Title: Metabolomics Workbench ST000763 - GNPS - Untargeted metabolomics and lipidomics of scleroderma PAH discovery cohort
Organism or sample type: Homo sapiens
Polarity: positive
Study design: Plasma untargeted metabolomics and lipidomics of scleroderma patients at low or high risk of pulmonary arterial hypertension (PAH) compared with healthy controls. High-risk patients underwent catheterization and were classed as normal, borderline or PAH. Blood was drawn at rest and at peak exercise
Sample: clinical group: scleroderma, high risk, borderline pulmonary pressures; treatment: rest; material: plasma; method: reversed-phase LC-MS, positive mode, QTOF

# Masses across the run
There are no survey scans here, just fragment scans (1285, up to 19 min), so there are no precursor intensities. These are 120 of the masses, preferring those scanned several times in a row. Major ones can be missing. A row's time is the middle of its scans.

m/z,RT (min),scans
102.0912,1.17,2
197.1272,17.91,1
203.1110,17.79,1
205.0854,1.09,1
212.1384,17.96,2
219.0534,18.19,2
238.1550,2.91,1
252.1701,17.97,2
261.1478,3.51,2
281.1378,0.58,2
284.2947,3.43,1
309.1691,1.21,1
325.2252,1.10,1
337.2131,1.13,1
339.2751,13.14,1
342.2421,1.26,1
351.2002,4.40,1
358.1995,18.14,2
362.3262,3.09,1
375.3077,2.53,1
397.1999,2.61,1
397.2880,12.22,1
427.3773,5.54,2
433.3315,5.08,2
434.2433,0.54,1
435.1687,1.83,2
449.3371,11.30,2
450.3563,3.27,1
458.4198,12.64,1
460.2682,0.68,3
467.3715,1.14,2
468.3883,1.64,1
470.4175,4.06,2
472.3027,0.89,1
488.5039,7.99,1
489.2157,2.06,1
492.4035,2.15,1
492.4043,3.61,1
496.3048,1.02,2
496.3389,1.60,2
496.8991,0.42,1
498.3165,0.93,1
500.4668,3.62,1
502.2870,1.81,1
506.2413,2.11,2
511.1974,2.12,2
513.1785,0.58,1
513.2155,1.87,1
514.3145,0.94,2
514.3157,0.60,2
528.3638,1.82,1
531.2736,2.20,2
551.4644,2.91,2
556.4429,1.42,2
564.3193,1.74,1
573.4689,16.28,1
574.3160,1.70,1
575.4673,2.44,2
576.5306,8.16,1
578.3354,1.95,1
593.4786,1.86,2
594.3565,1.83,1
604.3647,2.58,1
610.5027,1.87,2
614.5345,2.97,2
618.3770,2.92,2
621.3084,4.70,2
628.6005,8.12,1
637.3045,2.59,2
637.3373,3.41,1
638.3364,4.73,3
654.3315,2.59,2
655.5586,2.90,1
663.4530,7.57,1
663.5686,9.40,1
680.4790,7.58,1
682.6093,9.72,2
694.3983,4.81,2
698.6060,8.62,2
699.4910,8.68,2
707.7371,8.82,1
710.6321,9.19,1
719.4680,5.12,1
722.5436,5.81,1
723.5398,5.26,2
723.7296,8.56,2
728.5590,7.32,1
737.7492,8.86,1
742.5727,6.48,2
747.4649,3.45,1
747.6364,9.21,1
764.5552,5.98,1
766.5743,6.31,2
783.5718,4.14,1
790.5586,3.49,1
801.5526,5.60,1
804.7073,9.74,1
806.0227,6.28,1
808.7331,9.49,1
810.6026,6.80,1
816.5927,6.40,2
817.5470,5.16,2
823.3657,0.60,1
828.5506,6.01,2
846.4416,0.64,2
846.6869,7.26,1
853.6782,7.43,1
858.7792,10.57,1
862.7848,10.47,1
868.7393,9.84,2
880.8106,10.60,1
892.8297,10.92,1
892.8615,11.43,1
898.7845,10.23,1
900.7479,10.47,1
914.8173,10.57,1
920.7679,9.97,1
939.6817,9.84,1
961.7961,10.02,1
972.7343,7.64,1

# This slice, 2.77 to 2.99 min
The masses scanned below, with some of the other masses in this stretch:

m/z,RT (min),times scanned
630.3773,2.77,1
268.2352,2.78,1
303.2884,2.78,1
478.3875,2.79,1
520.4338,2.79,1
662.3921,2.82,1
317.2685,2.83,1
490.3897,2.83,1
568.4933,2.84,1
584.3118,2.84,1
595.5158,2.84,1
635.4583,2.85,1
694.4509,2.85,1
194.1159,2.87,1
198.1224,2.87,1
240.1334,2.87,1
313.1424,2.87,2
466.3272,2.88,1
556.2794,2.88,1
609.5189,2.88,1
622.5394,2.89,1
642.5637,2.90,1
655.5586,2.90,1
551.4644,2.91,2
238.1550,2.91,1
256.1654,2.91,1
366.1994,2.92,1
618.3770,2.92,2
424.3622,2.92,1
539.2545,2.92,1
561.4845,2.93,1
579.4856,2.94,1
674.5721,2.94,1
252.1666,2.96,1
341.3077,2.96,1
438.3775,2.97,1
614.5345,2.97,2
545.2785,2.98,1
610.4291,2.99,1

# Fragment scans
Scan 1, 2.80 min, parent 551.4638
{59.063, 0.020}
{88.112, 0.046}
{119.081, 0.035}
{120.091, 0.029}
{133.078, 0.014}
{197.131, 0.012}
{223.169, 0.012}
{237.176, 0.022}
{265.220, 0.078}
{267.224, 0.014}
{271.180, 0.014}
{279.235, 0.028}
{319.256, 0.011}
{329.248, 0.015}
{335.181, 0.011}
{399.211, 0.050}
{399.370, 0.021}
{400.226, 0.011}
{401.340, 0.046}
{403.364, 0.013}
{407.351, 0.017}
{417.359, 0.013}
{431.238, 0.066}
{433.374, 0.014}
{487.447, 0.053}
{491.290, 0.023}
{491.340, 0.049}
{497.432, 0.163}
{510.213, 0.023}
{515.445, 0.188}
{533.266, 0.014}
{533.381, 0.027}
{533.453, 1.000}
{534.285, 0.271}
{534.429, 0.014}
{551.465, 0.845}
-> Mass differences fit H2O to 533.453, 2 H2O to 515.445, 3 H2O to 497.432. Ranked ion formulas (unconfirmed): C29H63N2O7+ 0.17. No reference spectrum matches.

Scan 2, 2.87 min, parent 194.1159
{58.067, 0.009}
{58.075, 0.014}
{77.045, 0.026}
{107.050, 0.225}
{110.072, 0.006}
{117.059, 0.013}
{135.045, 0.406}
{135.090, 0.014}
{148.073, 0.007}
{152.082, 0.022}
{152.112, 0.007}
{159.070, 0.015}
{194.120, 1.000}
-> Fragments with one fitting formula: 152.082 C7H10N3O+. No formula scored well. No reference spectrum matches.

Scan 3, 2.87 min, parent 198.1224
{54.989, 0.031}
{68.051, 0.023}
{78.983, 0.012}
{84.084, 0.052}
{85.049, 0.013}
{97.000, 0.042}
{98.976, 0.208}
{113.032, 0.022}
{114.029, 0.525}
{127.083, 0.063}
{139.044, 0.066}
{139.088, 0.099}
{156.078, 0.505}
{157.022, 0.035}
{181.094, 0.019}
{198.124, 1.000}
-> Best ion formula, uncertain: C9H16N3O2+. The call may need more than this one scan.
Annotated peaks:
- 198.124 = precursor
- 156.078 = C6H10N3O2+ (loss of C3H6)
- 114.029 = C3H4N3O2+ (loss of C6H12)

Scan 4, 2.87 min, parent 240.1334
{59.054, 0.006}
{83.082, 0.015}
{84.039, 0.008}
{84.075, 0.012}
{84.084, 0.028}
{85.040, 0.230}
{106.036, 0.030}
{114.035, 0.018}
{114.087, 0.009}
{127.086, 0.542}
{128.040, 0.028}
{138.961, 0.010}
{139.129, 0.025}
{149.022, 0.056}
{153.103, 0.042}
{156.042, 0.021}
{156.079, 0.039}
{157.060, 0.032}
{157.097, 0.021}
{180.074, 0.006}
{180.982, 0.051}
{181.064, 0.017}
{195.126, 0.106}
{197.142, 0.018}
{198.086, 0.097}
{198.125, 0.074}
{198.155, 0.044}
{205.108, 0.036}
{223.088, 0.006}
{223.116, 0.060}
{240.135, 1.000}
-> Best ion formula, uncertain: C11H18N3O3+.
Annotated peaks:
- 240.135 = precursor
- 198.086 = C8H12N3O3+ (loss of C3H6)
- 157.060 = C6H9N2O3+ (loss of C5H9N)
- 153.103 = C8H13N2O+ (loss of C3H5NO2)
- 127.086 = C6H11N2O+
- 85.040 = C3H5N2O+

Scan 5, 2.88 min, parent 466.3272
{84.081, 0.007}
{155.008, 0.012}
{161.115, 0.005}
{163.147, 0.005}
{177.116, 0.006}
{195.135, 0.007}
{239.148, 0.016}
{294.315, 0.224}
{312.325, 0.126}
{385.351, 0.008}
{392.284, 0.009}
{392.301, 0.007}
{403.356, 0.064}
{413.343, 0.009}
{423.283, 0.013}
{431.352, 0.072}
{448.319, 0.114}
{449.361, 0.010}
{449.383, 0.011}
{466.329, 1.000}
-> Probably LPE O-18:1, C23H48NO6P, as [M+H]+.
Annotated peaks:
- 466.329 = precursor
- 448.319 = C23H47NO5P+ (loss of H2O)
- 312.325 = C20H42NO+
- 294.315 = C20H40N+

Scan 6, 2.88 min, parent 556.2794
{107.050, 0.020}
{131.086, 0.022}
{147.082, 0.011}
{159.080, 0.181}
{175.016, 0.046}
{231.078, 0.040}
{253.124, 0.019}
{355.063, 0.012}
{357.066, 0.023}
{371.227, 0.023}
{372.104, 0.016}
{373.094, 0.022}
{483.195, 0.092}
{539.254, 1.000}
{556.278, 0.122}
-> Mass differences fit NH3 to 539.254. Ranked ion formulas (unconfirmed): C30H39FN3O6+ 0.35. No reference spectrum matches.

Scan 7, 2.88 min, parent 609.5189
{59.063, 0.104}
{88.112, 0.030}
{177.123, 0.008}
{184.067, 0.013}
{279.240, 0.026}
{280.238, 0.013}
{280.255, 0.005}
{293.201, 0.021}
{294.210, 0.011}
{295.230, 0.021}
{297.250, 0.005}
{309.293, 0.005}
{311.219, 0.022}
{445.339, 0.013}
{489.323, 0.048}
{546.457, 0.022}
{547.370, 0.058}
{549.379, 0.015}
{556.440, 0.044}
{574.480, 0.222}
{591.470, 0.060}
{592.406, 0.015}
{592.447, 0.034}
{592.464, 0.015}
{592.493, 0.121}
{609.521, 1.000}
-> Best ion formula, uncertain: C36H69N2O5+.

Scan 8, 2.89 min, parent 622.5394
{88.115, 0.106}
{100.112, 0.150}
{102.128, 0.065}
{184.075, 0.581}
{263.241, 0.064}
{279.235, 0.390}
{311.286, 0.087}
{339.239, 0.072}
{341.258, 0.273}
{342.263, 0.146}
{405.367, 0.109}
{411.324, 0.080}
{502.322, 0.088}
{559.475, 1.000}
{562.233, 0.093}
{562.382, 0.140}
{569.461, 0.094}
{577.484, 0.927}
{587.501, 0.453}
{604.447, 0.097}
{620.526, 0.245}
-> Mass differences fit H2O + NH3 to 587.501, C2H7N to 577.484. Ranked ion formulas (unconfirmed): C38H72NO5+ 0.77. Assuming C38H72NO5+: fragment formulas: 587.501 C38H67O4+, 577.484 C36H65O5+, 559.475 C36H63O4+, 342.263 C19H36NO4+, 184.075 C12H10NO+. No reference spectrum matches.

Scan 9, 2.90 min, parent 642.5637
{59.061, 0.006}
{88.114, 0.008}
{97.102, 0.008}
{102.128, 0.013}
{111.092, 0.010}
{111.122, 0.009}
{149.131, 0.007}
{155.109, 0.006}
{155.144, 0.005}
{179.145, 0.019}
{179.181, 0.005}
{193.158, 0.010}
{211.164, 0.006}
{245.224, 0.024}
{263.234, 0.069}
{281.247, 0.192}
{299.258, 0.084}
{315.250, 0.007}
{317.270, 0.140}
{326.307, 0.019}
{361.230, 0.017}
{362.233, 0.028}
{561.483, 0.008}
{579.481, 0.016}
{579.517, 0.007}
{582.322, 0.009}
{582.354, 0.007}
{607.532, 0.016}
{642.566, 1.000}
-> Best ion formula, uncertain: C38H76NO6+.
Ranked candidates for C38H72O6 [M+NH4]+:
- 4,7-di(decanoyloxy)octyl decanoate, CCCCCCCCCC(=O)OCCCC(CCC(C)OC(=O)CCCCCCCCC)OC(=O)CCCCCCCCC (0.07)
- octyl 9,10-di(hexanoyloxy)octadecanoate, CCCCCCCCOC(=O)CCCCCCCC(OC(=O)CCCCC)C(CCCCCCCC)OC(=O)CCCCC (0.04)
- something else (0.89)
Annotated peaks:
- 642.566 = precursor
- 607.532 = C38H71O5+ (loss of H2O + NH3)
- 326.307 = C20H40NO2+
- 317.270 = C18H37O4+
- 299.258 = C18H35O3+
- 281.247 = C18H33O2+
- 193.158 = C13H21O+
- 97.102 = C7H13+

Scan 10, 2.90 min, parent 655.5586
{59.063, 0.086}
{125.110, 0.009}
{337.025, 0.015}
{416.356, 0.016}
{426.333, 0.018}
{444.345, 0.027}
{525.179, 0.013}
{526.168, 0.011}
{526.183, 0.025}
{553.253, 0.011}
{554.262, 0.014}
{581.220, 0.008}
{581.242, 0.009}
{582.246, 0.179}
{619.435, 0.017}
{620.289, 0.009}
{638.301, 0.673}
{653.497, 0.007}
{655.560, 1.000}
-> Best ion formula, uncertain: C38H75N2O6+. This ion alone may not settle the call.

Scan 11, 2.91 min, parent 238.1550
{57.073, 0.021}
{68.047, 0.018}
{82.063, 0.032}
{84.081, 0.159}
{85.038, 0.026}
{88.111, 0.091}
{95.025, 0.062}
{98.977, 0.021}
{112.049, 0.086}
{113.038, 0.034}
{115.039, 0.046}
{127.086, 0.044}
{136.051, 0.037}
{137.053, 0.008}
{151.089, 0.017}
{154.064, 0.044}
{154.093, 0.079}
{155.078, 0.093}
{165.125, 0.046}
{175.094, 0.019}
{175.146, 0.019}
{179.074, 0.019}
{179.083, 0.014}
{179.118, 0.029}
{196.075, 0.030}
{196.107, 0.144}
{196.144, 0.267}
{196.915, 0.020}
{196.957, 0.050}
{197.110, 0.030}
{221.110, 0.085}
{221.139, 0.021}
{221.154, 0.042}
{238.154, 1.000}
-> Best ion formula, uncertain: C12H20N3O2+. This scan alone may not settle the call.
Annotated peaks:
- 238.154 = precursor
- 196.144 = C10H18N3O+ (loss of C2H2O)
- 196.107 = C9H14N3O2+ (loss of C3H6)
- 179.118 = C10H15N2O+ (loss of C2H5NO)
- 136.051 = C6H6N3O+
- 127.086 = C6H11N2O+
- 113.038 = C9H5+
- 95.025 = C4H3N2O+
- 88.111 = C5H14N+
- 84.081 = C5H10N+

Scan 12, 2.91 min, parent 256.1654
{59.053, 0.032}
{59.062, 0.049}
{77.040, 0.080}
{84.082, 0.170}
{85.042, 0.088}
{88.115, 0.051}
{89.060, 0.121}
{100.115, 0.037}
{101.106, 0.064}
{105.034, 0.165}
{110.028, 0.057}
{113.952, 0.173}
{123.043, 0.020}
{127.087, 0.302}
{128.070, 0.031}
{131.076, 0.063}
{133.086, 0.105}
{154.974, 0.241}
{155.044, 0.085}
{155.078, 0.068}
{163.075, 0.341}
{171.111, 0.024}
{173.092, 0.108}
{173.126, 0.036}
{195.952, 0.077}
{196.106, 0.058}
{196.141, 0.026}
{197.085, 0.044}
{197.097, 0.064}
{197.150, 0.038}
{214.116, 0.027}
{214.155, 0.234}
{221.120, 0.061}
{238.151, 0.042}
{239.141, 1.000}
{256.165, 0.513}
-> Best ion formula, uncertain: C12H22N3O3+. This scan alone may not settle the call.
Annotated peaks:
- 256.165 = precursor
- 239.141 = C12H19N2O3+ (loss of NH3)
- 214.155 = C10H20N3O2+ (loss of C2H2O)
- 173.092 = C7H13N2O3+ (loss of C5H9N)
- 163.075 = C10H11O2+
- 127.087 = C6H11N2O+
- 105.034 = C7H5O+
- 84.082 = C5H10N+

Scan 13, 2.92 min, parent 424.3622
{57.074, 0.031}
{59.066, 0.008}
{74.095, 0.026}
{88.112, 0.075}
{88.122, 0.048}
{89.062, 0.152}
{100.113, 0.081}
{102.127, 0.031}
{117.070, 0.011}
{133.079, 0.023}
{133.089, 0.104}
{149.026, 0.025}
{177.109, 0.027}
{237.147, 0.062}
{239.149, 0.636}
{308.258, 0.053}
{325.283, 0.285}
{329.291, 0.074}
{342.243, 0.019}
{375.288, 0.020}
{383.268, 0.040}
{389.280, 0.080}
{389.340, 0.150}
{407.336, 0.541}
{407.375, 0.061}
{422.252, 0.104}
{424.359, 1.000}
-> Mass differences fit NH3 to 407.336. Fragments with one fitting formula: 100.113 C6H14N+, 88.112 C5H14N+. No formula scored well. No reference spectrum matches.

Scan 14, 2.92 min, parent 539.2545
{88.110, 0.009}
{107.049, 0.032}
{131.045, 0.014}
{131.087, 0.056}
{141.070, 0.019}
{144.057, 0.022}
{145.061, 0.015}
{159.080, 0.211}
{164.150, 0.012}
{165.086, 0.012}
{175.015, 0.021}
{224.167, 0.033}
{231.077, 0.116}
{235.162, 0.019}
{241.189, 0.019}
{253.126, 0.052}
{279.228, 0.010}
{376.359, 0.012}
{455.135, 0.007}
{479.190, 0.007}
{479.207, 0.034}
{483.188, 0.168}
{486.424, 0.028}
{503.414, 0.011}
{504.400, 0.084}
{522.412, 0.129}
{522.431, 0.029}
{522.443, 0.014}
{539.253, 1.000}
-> Fragments with one fitting formula: 145.061 C5H9N2O3+, 141.070 C11H9+. No formula scored well. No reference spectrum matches.

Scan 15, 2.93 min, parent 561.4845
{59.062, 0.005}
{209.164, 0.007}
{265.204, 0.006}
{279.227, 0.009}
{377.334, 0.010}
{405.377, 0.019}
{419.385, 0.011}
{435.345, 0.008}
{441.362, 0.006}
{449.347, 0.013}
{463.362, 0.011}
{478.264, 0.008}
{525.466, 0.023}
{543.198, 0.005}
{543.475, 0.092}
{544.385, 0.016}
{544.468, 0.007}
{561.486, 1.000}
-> Mass differences fit H2O to 543.475, 2 H2O to 525.466. Ranked ion formulas (unconfirmed): C31H65N2O6+ 0.38. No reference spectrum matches.

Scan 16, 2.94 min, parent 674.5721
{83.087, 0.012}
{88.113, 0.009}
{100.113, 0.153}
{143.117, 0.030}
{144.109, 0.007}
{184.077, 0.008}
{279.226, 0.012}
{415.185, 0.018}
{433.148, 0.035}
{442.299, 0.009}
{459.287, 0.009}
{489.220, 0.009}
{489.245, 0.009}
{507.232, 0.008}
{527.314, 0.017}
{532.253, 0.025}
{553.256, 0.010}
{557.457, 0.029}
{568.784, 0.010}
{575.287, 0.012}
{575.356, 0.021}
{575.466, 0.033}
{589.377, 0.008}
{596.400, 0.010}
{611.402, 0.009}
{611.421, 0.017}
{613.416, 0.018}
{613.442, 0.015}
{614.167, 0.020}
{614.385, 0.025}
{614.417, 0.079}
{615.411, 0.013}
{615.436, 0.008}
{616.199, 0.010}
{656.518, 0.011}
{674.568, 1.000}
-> Best ion formula, uncertain: C42H76NO5+.

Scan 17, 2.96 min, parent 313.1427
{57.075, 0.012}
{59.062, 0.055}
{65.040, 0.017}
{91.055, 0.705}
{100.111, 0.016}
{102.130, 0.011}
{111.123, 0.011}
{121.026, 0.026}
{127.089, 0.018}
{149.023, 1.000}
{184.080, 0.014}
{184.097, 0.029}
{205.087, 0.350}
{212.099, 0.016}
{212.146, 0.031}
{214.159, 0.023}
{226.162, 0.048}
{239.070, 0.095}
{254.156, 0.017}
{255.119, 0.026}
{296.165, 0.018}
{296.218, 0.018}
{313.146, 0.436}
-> Likely Benzyl butyl phthalate, CCCCOC(=O)c1ccccc1C(=O)OCc1ccccc1 or a close isomer (C19H20O4, [M+H]+).
Ranked candidates for C19H20O4 [M+H]+:
- Benzyl butyl phthalate, CCCCOC(=O)c1ccccc1C(=O)OCc1ccccc1 (0.45)
- something else (0.55)
Annotated peaks:
- 313.146 = precursor
- 239.070 = C15H11O3+ (loss of C4H10O)
- 205.087 = C12H13O3+
- 149.023 = C8H5O3+
- 91.055 = C7H7+

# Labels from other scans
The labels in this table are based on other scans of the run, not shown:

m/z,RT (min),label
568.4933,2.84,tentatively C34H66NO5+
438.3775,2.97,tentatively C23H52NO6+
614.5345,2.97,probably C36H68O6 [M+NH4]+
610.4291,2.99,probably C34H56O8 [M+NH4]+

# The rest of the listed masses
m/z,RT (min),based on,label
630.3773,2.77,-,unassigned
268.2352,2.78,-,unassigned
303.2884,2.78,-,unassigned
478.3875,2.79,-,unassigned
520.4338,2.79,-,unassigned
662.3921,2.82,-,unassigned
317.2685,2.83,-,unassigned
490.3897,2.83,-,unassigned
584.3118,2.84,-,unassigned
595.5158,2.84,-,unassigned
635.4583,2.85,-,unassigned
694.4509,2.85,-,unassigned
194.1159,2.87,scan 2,unassigned
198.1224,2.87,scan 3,tentatively C9H16N3O2+
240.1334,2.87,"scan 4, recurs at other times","tentatively C11H18N3O3+ (perhaps background, or a peak's tail)"
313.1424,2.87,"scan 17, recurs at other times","likely Benzyl butyl phthalate or an isomer, C19H20O4 [M+H]+, usually a lab contaminant (perhaps background, or a peak's tail)"
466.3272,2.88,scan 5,"likely LPE O-18:1, C23H48NO6P [M+H]+"
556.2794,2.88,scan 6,unassigned
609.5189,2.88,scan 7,tentatively C36H69N2O5+
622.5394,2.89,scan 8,unassigned
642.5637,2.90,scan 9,tentatively C38H76NO6+
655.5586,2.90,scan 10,tentatively C38H75N2O6+
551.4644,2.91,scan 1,unassigned
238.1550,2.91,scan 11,tentatively C12H20N3O2+
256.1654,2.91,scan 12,tentatively C12H22N3O3+
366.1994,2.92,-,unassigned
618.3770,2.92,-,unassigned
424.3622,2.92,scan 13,unassigned
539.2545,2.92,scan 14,unassigned
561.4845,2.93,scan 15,unassigned
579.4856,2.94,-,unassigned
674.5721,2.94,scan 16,tentatively C42H76NO5+
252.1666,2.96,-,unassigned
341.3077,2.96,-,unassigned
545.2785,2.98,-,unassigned